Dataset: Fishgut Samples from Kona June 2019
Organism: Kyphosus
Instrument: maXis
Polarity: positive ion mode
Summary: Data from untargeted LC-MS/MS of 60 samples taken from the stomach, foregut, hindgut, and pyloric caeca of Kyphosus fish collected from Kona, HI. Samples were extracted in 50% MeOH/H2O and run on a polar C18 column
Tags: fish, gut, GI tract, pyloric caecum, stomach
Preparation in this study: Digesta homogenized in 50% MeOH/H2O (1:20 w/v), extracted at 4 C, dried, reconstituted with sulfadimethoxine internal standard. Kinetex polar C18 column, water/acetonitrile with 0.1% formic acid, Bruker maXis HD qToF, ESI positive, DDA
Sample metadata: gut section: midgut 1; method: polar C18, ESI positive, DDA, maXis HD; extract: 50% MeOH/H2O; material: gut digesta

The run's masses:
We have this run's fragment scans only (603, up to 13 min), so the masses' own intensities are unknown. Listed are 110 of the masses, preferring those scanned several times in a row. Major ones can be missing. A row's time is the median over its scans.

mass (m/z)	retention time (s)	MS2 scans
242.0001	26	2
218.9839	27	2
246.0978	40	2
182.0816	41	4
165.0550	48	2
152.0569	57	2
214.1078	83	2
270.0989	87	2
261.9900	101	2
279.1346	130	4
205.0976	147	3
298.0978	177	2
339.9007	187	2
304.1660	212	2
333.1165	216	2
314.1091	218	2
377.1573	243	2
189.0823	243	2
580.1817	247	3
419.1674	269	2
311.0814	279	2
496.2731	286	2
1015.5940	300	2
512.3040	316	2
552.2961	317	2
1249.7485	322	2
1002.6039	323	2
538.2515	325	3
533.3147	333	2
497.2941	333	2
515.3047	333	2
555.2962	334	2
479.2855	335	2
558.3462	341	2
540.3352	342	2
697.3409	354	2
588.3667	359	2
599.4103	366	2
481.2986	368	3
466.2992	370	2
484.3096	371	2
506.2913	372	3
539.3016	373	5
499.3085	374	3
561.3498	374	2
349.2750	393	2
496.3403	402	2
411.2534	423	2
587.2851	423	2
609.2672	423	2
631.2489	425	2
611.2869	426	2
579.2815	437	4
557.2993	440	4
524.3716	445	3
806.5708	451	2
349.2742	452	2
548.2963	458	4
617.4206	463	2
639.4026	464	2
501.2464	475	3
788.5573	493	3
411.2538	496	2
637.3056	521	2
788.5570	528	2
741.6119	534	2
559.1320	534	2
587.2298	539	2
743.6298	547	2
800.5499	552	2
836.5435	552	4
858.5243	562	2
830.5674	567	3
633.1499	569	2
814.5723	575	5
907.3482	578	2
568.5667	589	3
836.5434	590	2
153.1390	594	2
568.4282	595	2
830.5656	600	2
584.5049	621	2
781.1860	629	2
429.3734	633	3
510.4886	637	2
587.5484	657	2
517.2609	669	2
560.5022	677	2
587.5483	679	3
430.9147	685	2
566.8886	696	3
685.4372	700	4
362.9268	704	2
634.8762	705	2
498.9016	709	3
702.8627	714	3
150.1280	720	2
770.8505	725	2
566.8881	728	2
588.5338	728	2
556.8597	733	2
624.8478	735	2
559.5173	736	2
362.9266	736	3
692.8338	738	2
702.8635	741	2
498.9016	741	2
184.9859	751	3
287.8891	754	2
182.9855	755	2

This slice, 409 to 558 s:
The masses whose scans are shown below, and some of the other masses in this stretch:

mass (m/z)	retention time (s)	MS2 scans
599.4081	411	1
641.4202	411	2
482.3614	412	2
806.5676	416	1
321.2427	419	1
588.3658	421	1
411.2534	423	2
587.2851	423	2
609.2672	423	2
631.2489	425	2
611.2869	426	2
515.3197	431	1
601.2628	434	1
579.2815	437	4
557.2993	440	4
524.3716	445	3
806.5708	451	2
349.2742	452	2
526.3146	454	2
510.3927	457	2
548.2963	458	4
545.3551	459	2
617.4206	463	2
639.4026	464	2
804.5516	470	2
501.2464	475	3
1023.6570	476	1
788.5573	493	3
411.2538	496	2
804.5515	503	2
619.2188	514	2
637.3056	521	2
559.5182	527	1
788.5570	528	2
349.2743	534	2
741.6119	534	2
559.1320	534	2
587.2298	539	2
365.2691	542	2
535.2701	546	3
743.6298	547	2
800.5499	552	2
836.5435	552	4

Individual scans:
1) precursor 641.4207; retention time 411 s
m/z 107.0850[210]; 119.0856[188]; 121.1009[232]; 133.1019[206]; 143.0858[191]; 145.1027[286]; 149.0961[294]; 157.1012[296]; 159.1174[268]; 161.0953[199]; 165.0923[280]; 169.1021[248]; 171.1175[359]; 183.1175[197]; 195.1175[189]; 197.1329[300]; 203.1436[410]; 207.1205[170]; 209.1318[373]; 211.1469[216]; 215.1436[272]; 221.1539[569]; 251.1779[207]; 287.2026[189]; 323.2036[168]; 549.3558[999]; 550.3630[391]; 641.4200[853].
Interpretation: Ion C42H57O5+, likely [M+H]+ of C42H56O5; structure open. This scan alone may not settle the call. (p = 0.72).
Peak formulas, by exact mass:
107.0850: C8H11+
119.0856: C9H11+
121.1009: C9H13+
133.1019: C10H13+
143.0858: C11H11+
149.0961: C10H13O+
157.1012: C12H13+
159.1174: C12H15+
165.0923: C10H13O2+
169.1021: C13H13+
171.1175: C13H15+
183.1175: C14H15+
195.1175: C15H15+
197.1329: C15H17+
203.1436: C14H19O+
209.1318: C16H17+
215.1436: C15H19O+
221.1539: C14H21O2+
287.2026: C19H27O2+
549.3558: C35H49O5+ (loss of C7H8)
641.4200: C42H57O5+ precursor
Ranked candidates for C42H58O6 [M+H-H2O]+:
Fucoxanthin, CC(=O)OC1CC(C)(C)C(=C=CC(C)=CC=CC(C)=CC=CC=C(C)C=CC=C(C)C(=O)CC23OC2(C)CC(O)CC3(C)C)C(C)(O)C1, p=0.18
something else, p=0.82

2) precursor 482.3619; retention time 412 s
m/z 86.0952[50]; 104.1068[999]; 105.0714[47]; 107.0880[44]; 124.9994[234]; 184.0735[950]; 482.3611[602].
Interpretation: Probably LPC O-16:0, C24H52NO6P, as [M+H]+. (p = 0.82).
Peak formulas, by exact mass:
104.1068: C5H14NO+
124.9994: C2H6O4P+
184.0735: C5H15NO4P+
482.3611: C24H53NO6P+ precursor

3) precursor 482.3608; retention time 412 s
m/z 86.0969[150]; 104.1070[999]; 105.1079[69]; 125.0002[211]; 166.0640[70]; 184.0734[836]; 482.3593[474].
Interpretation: Probably LPC O-16:0, C24H52NO6P, as [M+H]+. (p = 0.75).
Peak formulas, by exact mass:
86.0969: C5H12N+
104.1070: C5H14NO+
125.0002: C2H6O4P+
166.0640: C5H13NO3P+
184.0734: C5H15NO4P+
482.3593: C24H53NO6P+ precursor

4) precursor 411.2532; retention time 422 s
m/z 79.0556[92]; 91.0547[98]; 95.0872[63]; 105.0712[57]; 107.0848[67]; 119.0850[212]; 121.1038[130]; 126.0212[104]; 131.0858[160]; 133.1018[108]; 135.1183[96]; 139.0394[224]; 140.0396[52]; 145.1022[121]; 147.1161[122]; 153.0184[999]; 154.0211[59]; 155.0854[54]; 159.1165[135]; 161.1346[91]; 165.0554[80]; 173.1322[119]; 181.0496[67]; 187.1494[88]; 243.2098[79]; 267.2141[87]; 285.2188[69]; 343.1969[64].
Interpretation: [M+H]+ of C26H34O4; a weak lead is CCC=CCC=CCC=CCC=CCC=CCCCC(=O)c1c(O)cc(O)cc1O or something close to it. (p = 0.52).
Peak formulas, by exact mass:
91.0547: C7H7+
107.0848: C8H11+
119.0850: C9H11+
131.0858: C10H11+
133.1018: C10H13+
139.0394: C7H7O3+
145.1022: C11H13+
153.0184: C7H5O4+
155.0854: C12H11+
159.1165: C12H15+
165.0554: C9H9O3+
173.1322: C13H17+
181.0496: C9H9O4+
187.1494: C14H19+
243.2098: C18H27+
Ranked candidates:
CCC=CCC=CCC=CCC=CCC=CCCCC(=O)c1c(O)cc(O)cc1O as [M+H]+, p=0.47
CCCC(O)CC=CCC=CCC=CCC=CCCCC(=O)c1c(O)cc(O)cc1O as [M+H-H2O]+, p=0.03
something else, p=0.50

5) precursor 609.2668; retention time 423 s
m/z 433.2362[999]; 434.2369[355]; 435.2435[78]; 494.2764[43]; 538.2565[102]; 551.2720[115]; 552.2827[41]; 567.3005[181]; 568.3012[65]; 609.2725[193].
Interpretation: Ion formula probably C32H42NaO10+. This ion alone may not settle the call. (p = 0.90).
Peak formulas, by exact mass:
433.2362: C26H34NaO4+
609.2725: C32H42NaO10+ precursor

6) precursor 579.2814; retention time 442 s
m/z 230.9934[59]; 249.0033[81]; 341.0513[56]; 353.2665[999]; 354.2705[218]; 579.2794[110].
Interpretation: Probably SQMG 16:0, C25H48O11S, as [M+Na]+. (p = 0.75).
Peak formulas, by exact mass:
341.0513: C9H18NaO10S+
353.2665: C19H38NaO4+
579.2794: C25H48NaO11S+ precursor

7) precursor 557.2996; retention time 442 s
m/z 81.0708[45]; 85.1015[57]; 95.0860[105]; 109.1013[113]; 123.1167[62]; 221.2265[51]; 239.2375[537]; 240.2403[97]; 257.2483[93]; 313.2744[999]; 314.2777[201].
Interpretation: Comes out with scan 6, and the two masses fit one molecule, C25H48O11S, as [M+Na]+ there and [M+H]+ here. A weak lead: SQMG 16:0, C25H48O11S, [M+H]+. (p = 0.66).
Peak formulas, by exact mass:
81.0708: C6H9+
85.1015: C6H13+
95.0860: C7H11+
109.1013: C8H13+
123.1167: C9H15+
221.2265: C16H29+
239.2375: C16H31O+
257.2483: C16H33O2+
313.2744: C19H37O3+

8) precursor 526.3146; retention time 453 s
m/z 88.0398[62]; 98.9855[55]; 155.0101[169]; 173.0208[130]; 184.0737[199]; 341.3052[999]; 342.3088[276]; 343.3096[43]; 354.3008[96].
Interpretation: A weak lead: LPS 18:0, C24H48NO9P, [M+H]+. (p = 0.57).
Peak formulas, by exact mass:
88.0398: C3H6NO2+
155.0101: C3H8O5P+
173.0208: C3H10O6P+
184.0737: C5H15NO4P+
341.3052: C21H41O3+
354.3008: C21H40NO3+

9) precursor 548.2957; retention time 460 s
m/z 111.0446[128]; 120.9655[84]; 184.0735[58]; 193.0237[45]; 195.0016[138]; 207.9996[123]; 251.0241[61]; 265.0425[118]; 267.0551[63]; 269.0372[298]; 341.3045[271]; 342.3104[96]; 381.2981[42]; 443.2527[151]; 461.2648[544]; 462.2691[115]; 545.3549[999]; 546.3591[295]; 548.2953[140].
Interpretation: Elutes with scan 8, and the two masses fit one molecule, C24H48NO9P, as [M+H]+ there and [M+Na]+ here. That would make the ion C24H48NNaO9P+.

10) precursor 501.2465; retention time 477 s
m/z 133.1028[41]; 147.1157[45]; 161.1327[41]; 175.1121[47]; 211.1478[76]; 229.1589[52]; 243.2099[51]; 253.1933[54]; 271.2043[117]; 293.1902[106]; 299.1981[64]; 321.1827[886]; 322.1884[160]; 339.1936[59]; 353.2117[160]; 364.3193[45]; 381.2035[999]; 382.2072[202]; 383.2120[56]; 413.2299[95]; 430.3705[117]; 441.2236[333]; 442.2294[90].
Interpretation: Ion C26H38NaO8+, likely [M+Na]+ of C26H38O8; structure open. (p = 0.90).
Peak formulas, by exact mass:
161.1327: C12H17+
175.1121: C12H15O+
211.1478: C16H19+
229.1589: C16H21O+
271.2043: C17H28NaO+
293.1902: C21H25O+
299.1981: C18H28NaO2+
321.1827: C20H26NaO2+
339.1936: C20H28NaO3+
353.2117: C23H29O3+
381.2035: C22H30NaO4+
413.2299: C23H34NaO5+ (loss of C3H4O3)
441.2236: C24H34NaO6+ (loss of C2H4O2)

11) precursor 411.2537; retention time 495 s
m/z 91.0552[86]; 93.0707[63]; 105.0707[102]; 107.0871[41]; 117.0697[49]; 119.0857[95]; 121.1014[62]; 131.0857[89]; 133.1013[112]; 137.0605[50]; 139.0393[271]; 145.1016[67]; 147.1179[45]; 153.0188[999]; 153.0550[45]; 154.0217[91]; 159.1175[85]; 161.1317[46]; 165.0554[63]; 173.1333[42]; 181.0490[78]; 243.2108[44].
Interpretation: [M+H]+ of C26H34O4; a weak lead is CCC=CCC=CCC=CCC=CCC=CCCCC(=O)c1c(O)cc(O)cc1O or something close to it. (p = 0.52).
Peak formulas, by exact mass:
91.0552: C7H7+
93.0707: C7H9+
105.0707: C8H9+
117.0697: C9H9+
119.0857: C9H11+
121.1014: C9H13+
131.0857: C10H11+
133.1013: C10H13+
137.0605: C8H9O2+
139.0393: C7H7O3+
145.1016: C11H13+
147.1179: C11H15+
153.0188: C7H5O4+
153.0550: C8H9O3+
159.1175: C12H15+
165.0554: C9H9O3+
173.1333: C13H17+
181.0490: C9H9O4+
243.2108: C18H27+
Ranked candidates:
CCC=CCC=CCC=CCC=CCC=CCCCC(=O)c1c(O)cc(O)cc1O as [M+H]+, p=0.31
CCCC(O)CC=CCC=CCC=CCC=CCCCC(=O)c1c(O)cc(O)cc1O as [M+H-H2O]+, p=0.03
something else, p=0.66

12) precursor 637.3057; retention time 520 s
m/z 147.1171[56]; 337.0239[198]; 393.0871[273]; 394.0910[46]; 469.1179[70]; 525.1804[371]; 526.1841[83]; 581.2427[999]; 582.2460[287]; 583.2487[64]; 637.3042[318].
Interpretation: Ion formula probably C33H51O8P2+. (p = 0.58).
Peak formulas, by exact mass:
147.1171: C11H15+
337.0239: C11H15O8P2+
393.0871: C15H23O8P2+
469.1179: C21H27O8P2+
525.1804: C25H35O8P2+
581.2427: C29H43O8P2+ (loss of C4H8)
637.3042: C33H51O8P2+ precursor
Ranked candidates for C33H50O8P2 [M+H]+:
CC(C)(C)c1ccc(OP2(=O)OCC3(CO2)COP(=O)(Oc2ccc(C(C)(C)C)cc2C(C)(C)C)OC3)c(C(C)(C)C)c1, p=0.47
something else, p=0.53

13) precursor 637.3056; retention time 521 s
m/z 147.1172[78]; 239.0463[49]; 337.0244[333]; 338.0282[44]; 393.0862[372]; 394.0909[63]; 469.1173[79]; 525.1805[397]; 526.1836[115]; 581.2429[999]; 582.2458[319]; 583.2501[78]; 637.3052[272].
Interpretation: Ion formula probably C33H51O8P2+. (p = 0.58).
Peak formulas, by exact mass:
147.1172: C11H15+
337.0244: C11H15O8P2+
393.0862: C15H23O8P2+
469.1173: C21H27O8P2+
525.1805: C25H35O8P2+
581.2429: C29H43O8P2+ (loss of C4H8)
637.3052: C33H51O8P2+ precursor
Ranked candidates for C33H50O8P2 [M+H]+:
CC(C)(C)c1ccc(OP2(=O)OCC3(CO2)COP(=O)(Oc2ccc(C(C)(C)C)cc2C(C)(C)C)OC3)c(C(C)(C)C)c1, p=0.47
something else, p=0.53

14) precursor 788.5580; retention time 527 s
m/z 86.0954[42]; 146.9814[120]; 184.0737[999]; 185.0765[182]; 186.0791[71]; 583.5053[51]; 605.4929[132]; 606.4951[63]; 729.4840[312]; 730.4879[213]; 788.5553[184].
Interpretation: Ion formula probably C44H80NNaO7P+. (p = 0.58). Class: Glycerophospholipids.
Peak formulas, by exact mass:
146.9814: C2H5NaO4P+
583.5053: C37H68NaO3+
729.4840: C41H71NaO7P+ (loss of C3H9N)
730.4879: C41H72NaO7P+•
788.5553: C44H80NNaO7P+ precursor

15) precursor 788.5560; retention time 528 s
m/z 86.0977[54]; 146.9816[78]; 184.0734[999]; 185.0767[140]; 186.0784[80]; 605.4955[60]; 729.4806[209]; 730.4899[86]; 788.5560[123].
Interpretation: Ion formula probably C44H80NNaO7P+. (p = 0.58). Class: Glycerophospholipids.
Peak formulas, by exact mass:
146.9816: C2H5NaO4P+
605.4955: C41H65O3+
729.4806: C41H71NaO7P+ (loss of C3H9N)
788.5560: C44H80NNaO7P+ precursor

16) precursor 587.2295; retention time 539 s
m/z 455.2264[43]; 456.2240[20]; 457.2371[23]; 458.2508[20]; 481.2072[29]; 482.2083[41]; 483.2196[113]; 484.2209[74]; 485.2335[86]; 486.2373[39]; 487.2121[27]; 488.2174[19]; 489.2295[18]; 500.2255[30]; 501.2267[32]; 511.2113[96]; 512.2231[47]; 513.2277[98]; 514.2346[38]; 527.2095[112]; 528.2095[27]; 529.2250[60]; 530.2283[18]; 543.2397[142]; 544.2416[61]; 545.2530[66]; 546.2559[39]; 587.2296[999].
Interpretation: Mass differences fit CO2 to 543.2397, C2H4O2 to 527.2095, C2H2O3 to 513.2277.

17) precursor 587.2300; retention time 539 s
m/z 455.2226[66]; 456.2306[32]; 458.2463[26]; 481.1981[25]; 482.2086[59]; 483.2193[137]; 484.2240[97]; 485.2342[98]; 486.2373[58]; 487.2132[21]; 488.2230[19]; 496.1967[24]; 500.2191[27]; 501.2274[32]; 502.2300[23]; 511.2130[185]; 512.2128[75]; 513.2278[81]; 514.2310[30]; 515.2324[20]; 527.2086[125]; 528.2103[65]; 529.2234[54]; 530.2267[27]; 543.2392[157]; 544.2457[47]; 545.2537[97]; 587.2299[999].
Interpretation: Mass differences fit CO2 to 543.2392, C2H4O2 to 527.2086, C2H2O3 to 513.2278, C3H2O3 to 501.2274.

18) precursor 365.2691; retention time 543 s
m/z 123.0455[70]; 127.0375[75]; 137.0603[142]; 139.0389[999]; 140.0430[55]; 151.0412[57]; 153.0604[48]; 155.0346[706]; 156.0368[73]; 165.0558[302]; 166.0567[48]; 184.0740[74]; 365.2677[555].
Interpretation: [M+H]+ of C22H36O4; a weak lead is 1-(2,4,6-trihydroxyphenyl)hexadecan-1-one, CCCCCCCCCCCCCCCC(=O)c1c(O)cc(O)cc1O or something close to it. (p = 0.53). Class: Organooxygen compounds.
Peak formulas, by exact mass:
137.0603: C8H9O2+
139.0389: C7H7O3+
155.0346: C7H7O4+
165.0558: C9H9O3+
365.2677: C22H37O4+ precursor
Ranked candidates for C22H36O4 [M+H]+:
1-(2,4,6-trihydroxyphenyl)hexadecan-1-one, CCCCCCCCCCCCCCCC(=O)c1c(O)cc(O)cc1O, p=0.33
1-(2,3,4-trihydroxyphenyl)hexadecan-1-one, CCCCCCCCCCCCCCCC(=O)c1ccc(O)c(O)c1O, p=0.19
something else, p=0.48

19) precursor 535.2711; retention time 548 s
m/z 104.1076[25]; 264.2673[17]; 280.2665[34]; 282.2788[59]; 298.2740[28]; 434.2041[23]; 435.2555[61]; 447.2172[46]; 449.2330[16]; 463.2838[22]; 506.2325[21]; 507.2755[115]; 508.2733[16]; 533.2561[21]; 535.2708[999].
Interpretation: Mass differences fit CO to 507.2755. By mass alone: 104.1076 C5H14NO+. Commonly read as 104.1076 (choline), though other structures fit.

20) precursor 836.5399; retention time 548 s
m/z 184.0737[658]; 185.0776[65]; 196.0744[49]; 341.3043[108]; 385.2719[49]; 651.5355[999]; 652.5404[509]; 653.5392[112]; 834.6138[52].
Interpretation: PS 40:6, C46H78NO10P, [M+H]+; phosphatidylserine by its class-specific fragments.
Peak formulas, by exact mass:
196.0744: C6H15NO4P+
341.3043: C21H41O3+
385.2719: C18H42O6P+

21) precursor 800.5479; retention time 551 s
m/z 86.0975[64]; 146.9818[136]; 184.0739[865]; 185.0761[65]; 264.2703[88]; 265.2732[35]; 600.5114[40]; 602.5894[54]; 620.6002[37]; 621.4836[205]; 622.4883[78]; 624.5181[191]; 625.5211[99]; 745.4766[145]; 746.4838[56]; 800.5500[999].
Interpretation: Mass differences fit C6H8O6 to 624.5181. By mass alone: 86.0975 C5H12N+.

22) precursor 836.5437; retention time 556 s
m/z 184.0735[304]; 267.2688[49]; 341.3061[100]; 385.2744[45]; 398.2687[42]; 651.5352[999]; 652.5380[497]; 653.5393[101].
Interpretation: PS 40:6, C46H78NO10P, [M+H]+; phosphatidylserine by its class-specific fragments. Only the total of carbons and double bonds is known.
Peak formulas, by exact mass:
267.2688: C18H35O+
341.3061: C21H41O3+
385.2744: C25H37O3+

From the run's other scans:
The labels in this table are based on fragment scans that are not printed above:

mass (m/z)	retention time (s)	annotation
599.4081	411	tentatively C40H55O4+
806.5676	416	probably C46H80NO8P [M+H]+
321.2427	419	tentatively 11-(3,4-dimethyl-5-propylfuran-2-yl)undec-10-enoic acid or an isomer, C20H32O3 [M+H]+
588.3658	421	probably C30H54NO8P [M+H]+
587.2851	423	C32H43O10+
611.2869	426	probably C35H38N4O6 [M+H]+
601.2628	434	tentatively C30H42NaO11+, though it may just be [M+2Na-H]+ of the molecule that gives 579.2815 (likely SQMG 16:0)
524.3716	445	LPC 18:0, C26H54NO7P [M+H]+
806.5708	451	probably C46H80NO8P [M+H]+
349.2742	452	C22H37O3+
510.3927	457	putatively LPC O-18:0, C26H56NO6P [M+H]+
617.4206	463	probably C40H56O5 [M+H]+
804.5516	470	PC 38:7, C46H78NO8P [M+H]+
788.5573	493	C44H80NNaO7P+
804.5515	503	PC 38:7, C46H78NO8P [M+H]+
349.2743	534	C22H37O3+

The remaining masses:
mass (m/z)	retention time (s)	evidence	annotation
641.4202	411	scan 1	probably C42H56O5 [M+H]+
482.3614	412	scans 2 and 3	likely LPC O-16:0, C24H52NO6P [M+H]+
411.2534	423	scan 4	tentatively CCC=CCC=CCC=CCC=CCC=CCCCC(=O)c1c(O)cc(O)cc1O or an isomer, C26H34O4 [M+H]+
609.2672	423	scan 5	tentatively C32H42NaO10+
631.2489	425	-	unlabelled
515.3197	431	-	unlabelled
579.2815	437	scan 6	likely SQMG 16:0, C25H48O11S [M+Na]+
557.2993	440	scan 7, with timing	probably [M+H]+ of the molecule that gives 579.2815 (likely SQMG 16:0)
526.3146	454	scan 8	tentatively LPS 18:0, C24H48NO9P [M+H]+
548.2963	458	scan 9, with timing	probably [M+Na]+ of the molecule that gives 526.3146 (tentatively LPS 18:0)
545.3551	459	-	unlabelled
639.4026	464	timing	probably [M+Na]+ of the molecule that gives 617.4206 (C40H56O5)
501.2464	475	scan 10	probably C26H38O8 [M+Na]+
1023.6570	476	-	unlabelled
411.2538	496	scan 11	tentatively CCC=CCC=CCC=CCC=CCC=CCCCC(=O)c1c(O)cc(O)cc1O or an isomer, C26H34O4 [M+H]+
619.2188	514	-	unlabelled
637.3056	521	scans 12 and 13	tentatively C33H51O8P2+
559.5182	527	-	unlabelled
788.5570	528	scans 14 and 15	tentatively C44H80NNaO7P+
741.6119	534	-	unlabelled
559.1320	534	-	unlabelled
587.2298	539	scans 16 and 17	unlabelled
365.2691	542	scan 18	tentatively 1-(2,4,6-trihydroxyphenyl)hexadecan-1-one or an isomer, C22H36O4 [M+H]+
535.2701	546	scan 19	unlabelled
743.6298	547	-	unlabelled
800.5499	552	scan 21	unlabelled
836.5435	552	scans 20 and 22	PS 40:6, C46H78NO10P [M+H]+

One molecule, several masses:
- At 437 s, 2 masses probably come from one molecule, likely SQMG 16:0 (C25H48O11S): 579.2815 [M+Na]+ and 557.2993 [M+H]+.
- At 454 s, 2 masses probably come from one molecule, tentatively LPS 18:0 (C24H48NO9P): 526.3146 [M+H]+ and 548.2963 [M+Na]+.
- At 463 s, 2 masses probably come from one molecule, C40H56O5: 617.4206 [M+H]+ and 639.4026 [M+Na]+.